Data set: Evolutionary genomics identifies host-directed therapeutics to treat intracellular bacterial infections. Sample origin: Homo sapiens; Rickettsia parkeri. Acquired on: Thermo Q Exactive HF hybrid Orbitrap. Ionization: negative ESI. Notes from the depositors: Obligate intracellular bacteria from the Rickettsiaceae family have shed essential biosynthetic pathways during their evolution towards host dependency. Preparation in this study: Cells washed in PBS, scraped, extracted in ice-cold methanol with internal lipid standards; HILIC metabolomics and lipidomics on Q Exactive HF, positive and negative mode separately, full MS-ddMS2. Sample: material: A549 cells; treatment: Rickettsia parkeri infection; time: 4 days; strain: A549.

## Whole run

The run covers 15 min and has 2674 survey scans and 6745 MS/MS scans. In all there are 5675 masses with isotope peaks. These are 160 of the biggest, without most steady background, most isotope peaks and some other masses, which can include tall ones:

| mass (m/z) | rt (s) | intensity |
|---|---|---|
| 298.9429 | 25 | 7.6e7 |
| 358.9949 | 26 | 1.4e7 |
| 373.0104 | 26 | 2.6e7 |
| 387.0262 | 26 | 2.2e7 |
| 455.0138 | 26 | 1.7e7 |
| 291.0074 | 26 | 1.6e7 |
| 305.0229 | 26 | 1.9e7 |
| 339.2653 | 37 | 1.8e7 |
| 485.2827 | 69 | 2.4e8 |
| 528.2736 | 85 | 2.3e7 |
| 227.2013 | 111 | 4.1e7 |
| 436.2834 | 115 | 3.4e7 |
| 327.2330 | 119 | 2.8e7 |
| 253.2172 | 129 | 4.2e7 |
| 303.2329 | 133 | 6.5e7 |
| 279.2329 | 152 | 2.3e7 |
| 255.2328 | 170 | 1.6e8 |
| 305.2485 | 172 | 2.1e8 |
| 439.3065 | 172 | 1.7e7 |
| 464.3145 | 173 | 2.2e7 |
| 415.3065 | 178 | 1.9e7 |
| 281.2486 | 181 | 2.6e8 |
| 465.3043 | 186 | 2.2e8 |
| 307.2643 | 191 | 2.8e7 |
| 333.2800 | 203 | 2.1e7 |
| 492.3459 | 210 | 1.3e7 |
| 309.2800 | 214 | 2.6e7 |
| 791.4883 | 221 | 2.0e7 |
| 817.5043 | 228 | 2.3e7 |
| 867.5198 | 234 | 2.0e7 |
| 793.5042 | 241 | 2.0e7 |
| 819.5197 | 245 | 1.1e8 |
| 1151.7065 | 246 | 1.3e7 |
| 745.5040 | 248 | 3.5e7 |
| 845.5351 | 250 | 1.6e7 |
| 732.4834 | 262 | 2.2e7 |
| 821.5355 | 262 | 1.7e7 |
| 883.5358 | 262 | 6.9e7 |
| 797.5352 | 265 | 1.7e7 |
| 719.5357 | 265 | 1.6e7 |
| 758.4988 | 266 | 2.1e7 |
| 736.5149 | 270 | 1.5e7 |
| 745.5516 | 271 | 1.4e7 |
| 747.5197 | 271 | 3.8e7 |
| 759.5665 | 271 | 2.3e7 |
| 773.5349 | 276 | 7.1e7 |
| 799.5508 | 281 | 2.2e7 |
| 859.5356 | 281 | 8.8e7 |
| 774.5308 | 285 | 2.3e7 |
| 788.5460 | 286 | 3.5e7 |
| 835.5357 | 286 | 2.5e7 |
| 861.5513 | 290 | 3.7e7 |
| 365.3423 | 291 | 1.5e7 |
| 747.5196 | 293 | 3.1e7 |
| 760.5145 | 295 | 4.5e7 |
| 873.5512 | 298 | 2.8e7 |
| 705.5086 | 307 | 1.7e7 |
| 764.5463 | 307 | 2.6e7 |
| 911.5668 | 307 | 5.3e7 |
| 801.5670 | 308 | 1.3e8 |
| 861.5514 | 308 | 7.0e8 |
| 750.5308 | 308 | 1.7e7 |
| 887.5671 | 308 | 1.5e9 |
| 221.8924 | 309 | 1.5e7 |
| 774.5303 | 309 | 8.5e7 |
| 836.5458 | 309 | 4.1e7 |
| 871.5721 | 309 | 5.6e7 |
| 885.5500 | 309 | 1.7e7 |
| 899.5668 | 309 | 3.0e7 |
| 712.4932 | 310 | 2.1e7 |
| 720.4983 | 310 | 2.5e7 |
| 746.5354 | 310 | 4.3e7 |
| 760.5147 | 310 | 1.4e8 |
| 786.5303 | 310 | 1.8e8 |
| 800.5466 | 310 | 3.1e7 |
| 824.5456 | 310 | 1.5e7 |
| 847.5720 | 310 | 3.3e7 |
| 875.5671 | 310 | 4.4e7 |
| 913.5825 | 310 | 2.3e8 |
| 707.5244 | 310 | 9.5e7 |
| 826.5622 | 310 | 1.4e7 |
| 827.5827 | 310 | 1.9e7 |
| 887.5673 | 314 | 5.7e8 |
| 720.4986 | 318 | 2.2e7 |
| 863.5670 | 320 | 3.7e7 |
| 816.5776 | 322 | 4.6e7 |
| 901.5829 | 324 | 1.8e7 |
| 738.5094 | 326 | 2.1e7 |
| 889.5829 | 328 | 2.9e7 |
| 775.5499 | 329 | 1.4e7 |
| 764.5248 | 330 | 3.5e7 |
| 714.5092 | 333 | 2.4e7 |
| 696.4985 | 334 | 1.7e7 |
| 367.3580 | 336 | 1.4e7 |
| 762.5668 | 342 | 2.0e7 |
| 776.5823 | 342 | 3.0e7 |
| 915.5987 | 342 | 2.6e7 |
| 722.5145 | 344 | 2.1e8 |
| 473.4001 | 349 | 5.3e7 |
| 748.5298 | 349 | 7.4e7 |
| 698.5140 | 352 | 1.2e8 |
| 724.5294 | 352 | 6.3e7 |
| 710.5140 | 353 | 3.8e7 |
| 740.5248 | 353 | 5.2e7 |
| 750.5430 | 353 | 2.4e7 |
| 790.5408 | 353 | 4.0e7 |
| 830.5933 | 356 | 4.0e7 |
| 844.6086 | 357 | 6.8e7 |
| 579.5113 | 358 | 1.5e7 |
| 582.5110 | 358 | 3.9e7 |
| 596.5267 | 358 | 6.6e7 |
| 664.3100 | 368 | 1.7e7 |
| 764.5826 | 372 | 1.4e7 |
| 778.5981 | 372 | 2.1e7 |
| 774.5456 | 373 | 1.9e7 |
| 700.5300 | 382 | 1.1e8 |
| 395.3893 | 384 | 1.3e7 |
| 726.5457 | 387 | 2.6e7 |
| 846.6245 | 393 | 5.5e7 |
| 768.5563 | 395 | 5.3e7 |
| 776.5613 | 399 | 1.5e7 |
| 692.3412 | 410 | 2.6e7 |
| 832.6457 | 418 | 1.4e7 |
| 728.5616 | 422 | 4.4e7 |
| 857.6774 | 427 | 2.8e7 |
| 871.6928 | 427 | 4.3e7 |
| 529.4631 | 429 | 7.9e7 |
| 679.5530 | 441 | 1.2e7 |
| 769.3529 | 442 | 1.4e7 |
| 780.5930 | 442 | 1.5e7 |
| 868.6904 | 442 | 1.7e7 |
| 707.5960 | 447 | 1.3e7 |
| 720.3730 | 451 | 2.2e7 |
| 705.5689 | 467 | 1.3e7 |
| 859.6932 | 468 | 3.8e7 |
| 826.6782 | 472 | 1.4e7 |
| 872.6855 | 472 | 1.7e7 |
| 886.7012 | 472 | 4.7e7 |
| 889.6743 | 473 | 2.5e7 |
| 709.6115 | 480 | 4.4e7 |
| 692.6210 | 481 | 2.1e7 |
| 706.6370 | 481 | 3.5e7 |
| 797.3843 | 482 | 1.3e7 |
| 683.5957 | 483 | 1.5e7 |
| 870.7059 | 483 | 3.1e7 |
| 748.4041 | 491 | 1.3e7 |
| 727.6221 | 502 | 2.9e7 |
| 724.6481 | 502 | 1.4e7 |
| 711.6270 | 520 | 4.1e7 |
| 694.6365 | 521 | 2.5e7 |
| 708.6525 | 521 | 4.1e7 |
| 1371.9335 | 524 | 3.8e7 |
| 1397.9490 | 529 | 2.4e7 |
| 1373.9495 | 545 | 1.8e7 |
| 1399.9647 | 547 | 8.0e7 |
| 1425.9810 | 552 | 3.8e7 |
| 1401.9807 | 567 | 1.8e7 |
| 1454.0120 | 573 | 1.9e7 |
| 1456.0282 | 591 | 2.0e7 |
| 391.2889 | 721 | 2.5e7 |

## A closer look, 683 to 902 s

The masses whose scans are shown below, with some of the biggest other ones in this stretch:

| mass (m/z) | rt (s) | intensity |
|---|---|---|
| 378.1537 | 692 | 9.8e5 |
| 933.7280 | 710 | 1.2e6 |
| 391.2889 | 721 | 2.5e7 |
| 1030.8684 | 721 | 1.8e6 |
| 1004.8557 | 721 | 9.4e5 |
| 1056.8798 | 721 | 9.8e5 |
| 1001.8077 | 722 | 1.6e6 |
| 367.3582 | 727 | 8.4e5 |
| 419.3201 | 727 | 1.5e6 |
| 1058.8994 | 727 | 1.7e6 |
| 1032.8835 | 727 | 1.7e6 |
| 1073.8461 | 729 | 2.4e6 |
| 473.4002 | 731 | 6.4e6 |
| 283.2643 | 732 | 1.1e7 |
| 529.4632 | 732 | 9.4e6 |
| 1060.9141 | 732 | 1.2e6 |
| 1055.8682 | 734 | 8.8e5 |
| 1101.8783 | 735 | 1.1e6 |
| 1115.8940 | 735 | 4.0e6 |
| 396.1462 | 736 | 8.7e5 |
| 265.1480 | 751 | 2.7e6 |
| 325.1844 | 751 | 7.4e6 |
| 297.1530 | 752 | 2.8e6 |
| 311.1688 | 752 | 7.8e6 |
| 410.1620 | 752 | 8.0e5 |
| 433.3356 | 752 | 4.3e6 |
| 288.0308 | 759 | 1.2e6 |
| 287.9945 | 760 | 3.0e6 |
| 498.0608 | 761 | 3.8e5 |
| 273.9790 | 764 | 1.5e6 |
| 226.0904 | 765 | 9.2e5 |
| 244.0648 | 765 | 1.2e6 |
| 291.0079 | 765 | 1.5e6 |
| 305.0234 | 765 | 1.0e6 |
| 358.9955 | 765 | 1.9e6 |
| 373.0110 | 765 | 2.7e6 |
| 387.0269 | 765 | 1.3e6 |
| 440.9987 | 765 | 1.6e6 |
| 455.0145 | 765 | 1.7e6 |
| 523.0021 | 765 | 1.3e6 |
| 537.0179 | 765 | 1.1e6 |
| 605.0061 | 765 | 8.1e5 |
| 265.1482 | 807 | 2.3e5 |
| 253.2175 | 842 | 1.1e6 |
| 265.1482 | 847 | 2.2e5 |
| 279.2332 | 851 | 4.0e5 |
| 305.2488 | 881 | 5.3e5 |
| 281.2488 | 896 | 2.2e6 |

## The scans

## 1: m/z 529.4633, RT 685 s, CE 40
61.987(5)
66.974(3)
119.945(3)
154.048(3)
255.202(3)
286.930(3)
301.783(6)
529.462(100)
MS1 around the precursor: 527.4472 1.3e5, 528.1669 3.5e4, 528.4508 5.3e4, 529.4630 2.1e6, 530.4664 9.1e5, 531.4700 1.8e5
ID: Tentative composition C35H61O3-. A better scan would help confirm this.

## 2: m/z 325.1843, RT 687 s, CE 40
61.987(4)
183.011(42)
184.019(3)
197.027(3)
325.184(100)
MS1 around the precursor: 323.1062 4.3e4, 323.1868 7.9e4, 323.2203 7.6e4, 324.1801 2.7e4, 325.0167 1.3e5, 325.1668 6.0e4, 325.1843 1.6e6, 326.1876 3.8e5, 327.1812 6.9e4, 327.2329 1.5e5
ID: Tentatively 4-dodecan-6-ylbenzenesulfonic acid, CCCCCCC(CCCCC)c1ccc(S(=O)(=O)O)cc1 or a related isomer (C18H30O3S, [M-H]-). (p = 0.52). Class: Benzene and substituted derivatives.
Peak assignments: 325.184: C18H29O3S- (precursor) | 197.027: C9H9O3S- (loss of C9H20) | 183.011: C8H7O3S- (loss of C10H22)

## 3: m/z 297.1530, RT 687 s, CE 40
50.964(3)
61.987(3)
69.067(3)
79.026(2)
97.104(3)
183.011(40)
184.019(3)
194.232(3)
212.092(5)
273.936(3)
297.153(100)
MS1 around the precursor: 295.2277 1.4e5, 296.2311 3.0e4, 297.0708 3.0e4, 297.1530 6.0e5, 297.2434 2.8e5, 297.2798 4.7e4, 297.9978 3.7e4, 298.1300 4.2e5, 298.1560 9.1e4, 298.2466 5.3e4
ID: Ion C16H25O3S-, likely [M-H]- of C16H26O3S; structure open. (p = 0.92). Class: Benzene and substituted derivatives. A better scan would help confirm this.
Peak assignments: 297.153: C16H25O3S- (precursor) | 183.011: C8H7O3S- (loss of C8H18)
Possible structures for C16H26O3S [M-H]- (probability): 4-decan-3-ylbenzenesulfonic acid, CCCCCCCC(CC)c1ccc(S(=O)(=O)O)cc1 (0.17) | 4-decan-2-ylbenzenesulfonic acid, CCCCCCCCC(C)c1ccc(S(=O)(=O)O)cc1 (0.06) | 4-decylbenzenesulfonic acid, CCCCCCCCCCc1ccc(S(=O)(=O)O)cc1 (0.04) | 4-decan-5-ylbenzenesulfonic acid, CCCCCC(CCCC)c1ccc(S(=O)(=O)O)cc1 (0.04) | C10-LAS, CCCCCCC(CCC)c1ccc(S(=O)(=O)O)cc1 (0.03) | something else (0.66)

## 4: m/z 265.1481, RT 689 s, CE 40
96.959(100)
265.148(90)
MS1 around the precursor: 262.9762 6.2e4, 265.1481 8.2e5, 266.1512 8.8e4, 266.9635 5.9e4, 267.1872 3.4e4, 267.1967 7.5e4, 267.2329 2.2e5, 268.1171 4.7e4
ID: Tentative composition C12H25O4S-.

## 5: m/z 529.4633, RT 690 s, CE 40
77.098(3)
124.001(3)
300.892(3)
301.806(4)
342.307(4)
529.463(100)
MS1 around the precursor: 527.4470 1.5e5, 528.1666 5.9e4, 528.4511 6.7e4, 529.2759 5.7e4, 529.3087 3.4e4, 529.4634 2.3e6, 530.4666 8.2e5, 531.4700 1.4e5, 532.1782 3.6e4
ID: Tentative composition C35H61O3-. A better scan would help confirm this.

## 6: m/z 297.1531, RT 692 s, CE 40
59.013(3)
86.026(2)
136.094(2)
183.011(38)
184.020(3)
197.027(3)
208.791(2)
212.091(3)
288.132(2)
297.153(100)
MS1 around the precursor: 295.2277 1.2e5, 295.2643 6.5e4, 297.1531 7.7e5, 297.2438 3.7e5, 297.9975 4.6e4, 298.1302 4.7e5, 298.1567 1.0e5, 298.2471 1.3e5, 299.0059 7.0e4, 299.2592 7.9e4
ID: Likely metal adduct ion. (p = 0.59)

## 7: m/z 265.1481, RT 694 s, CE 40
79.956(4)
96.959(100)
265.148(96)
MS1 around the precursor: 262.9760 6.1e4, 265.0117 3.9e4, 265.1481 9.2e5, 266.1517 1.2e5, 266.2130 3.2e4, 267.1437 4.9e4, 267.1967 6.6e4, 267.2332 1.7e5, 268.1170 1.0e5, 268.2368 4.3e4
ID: Tentative composition C12H25O4S-. A better scan would help confirm this. (p = 0.88).
Peak assignments: 265.148: C12H25O4S- (precursor) | 96.959: HO4S- (loss of C12H24)
Possible structures for C12H26O4S [M-H]- (probability): Dodecyl sulfate, CCCCCCCCCCCCOS(=O)(=O)O (0.21) | dodecan-5-yl hydrogen sulfate, CCCCCCCC(CCCC)OS(=O)(=O)O (0.05) | dodecan-6-yl hydrogen sulfate, CCCCCCC(CCCCC)OS(=O)(=O)O (0.04) | 2-methylundecyl hydrogen sulfate, CCCCCCCCCC(C)COS(=O)(=O)O (0.04) | 7-methylundecyl hydrogen sulfate, CCCCC(C)CCCCCCOS(=O)(=O)O (0.04) | something else (0.62)

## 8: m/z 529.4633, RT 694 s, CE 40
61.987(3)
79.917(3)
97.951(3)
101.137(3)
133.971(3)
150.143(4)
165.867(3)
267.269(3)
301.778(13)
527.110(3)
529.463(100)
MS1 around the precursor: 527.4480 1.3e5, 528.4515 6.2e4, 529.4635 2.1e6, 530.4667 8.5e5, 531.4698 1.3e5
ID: Tentative composition C35H61O3-. A better scan would help confirm this.

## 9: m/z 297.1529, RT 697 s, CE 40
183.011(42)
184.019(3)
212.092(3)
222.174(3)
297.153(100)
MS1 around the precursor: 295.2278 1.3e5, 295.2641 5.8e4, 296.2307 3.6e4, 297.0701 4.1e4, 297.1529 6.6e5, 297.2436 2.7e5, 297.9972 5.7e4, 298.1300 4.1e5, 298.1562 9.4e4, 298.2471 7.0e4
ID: Likely metal adduct ion. (p = 0.59)

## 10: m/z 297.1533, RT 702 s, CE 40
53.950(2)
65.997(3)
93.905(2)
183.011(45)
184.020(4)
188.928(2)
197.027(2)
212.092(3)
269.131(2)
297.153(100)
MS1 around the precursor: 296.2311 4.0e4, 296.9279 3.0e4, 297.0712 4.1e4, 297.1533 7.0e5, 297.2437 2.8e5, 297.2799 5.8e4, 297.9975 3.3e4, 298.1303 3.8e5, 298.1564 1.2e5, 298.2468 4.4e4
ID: Likely metal adduct ion. (p = 0.59)

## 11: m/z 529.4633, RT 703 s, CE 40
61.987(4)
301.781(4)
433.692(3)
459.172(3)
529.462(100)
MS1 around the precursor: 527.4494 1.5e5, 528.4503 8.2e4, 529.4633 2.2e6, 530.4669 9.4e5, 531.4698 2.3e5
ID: Tentative composition C35H61O3-. A better scan would help confirm this.

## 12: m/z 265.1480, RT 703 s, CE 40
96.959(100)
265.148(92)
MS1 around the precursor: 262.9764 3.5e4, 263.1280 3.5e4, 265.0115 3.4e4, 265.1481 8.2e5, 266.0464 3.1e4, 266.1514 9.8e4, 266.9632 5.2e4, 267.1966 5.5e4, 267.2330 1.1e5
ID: Ion formula C12H25O4S-; adduct and structure open. A better scan would help confirm this.

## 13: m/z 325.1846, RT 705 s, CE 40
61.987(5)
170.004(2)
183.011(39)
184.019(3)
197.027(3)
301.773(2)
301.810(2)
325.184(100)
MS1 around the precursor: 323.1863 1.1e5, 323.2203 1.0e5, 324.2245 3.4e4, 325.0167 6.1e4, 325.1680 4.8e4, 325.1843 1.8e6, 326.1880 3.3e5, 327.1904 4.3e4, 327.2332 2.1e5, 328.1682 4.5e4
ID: Ion formula C18H29O3S-; adduct and structure open. (p = 0.92). Class: Benzene and substituted derivatives. A better scan would help confirm this.
Peak assignments: 325.184: C18H29O3S- (precursor) | 197.027: C9H9O3S- (loss of C9H20) | 183.011: C8H7O3S- (loss of C10H22)

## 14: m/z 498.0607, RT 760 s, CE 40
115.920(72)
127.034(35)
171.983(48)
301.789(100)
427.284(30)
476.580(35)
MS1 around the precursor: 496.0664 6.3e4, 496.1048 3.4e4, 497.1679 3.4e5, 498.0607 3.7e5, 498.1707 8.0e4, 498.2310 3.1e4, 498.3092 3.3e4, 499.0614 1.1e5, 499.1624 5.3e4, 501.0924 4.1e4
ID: Likely inorganic or metal-containing ion. (p = 0.65)

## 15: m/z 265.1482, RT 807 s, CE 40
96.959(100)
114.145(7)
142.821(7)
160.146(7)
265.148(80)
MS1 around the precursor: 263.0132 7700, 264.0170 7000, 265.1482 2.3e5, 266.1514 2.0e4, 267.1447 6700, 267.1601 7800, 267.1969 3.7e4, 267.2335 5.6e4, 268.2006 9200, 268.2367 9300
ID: Tentative composition C12H25O4S-.

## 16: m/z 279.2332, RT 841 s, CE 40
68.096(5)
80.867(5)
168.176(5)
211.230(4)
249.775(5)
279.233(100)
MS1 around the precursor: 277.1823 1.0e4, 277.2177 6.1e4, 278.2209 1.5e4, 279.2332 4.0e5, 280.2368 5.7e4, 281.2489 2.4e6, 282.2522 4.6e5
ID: Tentative composition C18H31O2-.

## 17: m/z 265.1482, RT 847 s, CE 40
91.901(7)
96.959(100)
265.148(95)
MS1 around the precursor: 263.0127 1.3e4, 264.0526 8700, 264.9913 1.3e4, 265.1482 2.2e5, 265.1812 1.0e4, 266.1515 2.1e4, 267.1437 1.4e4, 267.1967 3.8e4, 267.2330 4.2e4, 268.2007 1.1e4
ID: Tentative composition C12H25O4S-. A better scan would help confirm this.

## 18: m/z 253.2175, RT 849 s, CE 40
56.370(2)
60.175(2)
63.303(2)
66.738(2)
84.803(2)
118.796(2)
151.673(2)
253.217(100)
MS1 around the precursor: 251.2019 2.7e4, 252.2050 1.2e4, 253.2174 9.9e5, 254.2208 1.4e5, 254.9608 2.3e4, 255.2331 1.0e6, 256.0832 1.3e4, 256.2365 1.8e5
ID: Tentative composition C16H29O2-. A better scan would help confirm this.

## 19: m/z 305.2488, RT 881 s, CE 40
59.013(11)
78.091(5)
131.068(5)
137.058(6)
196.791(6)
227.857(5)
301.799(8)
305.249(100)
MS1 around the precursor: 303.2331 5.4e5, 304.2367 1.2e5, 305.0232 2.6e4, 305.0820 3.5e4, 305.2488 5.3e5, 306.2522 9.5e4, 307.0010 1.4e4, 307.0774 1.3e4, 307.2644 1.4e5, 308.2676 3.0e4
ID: Tentative composition C20H33O2-. A better scan would help confirm this.

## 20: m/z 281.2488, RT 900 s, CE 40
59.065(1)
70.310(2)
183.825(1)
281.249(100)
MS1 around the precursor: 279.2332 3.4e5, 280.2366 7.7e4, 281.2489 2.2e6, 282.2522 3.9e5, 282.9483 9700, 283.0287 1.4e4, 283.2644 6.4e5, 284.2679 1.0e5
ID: Tentative composition C18H33O2-. A better scan would help confirm this.

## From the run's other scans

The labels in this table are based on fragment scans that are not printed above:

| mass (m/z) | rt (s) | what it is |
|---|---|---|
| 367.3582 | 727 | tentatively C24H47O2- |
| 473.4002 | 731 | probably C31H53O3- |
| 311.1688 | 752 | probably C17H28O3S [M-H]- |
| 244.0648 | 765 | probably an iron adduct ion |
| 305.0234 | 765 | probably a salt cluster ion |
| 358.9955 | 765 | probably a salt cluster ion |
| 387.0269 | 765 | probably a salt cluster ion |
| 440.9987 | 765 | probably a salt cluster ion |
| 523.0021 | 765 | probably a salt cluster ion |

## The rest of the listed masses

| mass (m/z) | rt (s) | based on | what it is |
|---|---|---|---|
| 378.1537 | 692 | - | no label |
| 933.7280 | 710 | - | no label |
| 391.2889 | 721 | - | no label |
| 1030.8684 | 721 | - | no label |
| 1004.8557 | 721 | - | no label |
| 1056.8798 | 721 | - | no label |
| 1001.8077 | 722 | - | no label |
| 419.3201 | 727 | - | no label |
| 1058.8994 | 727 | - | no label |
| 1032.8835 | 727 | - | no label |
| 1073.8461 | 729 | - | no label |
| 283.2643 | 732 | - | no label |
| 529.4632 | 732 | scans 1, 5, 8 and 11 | tentatively C35H61O3- |
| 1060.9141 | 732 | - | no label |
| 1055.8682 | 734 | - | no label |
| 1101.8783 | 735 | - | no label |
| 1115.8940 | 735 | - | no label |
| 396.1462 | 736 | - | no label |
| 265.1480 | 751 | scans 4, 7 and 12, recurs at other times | tentatively C12H25O4S- (perhaps background, or a peak's tail) |
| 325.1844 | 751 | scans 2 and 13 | tentatively 4-dodecan-6-ylbenzenesulfonic acid or an isomer, C18H30O3S [M-H]-, usually a lab contaminant |
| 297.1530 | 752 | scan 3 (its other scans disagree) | probably C16H26O3S [M-H]- |
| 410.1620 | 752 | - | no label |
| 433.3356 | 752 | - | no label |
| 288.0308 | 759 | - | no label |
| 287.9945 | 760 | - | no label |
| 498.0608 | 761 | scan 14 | probably an inorganic or metal-containing ion |
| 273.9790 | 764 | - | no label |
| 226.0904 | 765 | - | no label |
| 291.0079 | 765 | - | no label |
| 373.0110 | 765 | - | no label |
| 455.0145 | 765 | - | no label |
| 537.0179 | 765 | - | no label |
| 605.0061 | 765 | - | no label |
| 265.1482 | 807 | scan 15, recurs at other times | tentatively C12H25O4S- (perhaps background, or a peak's tail) |
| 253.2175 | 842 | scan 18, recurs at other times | tentatively C16H29O2- (perhaps background, or a peak's tail) |
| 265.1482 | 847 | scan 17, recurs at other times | tentatively C12H25O4S- (perhaps background, or a peak's tail) |
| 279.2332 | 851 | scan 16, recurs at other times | tentatively C18H31O2- (perhaps background, or a peak's tail) |
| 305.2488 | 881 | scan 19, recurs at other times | tentatively C20H33O2- (perhaps background, or a peak's tail) |
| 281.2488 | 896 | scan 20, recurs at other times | tentatively C18H33O2- (perhaps background, or a peak's tail) |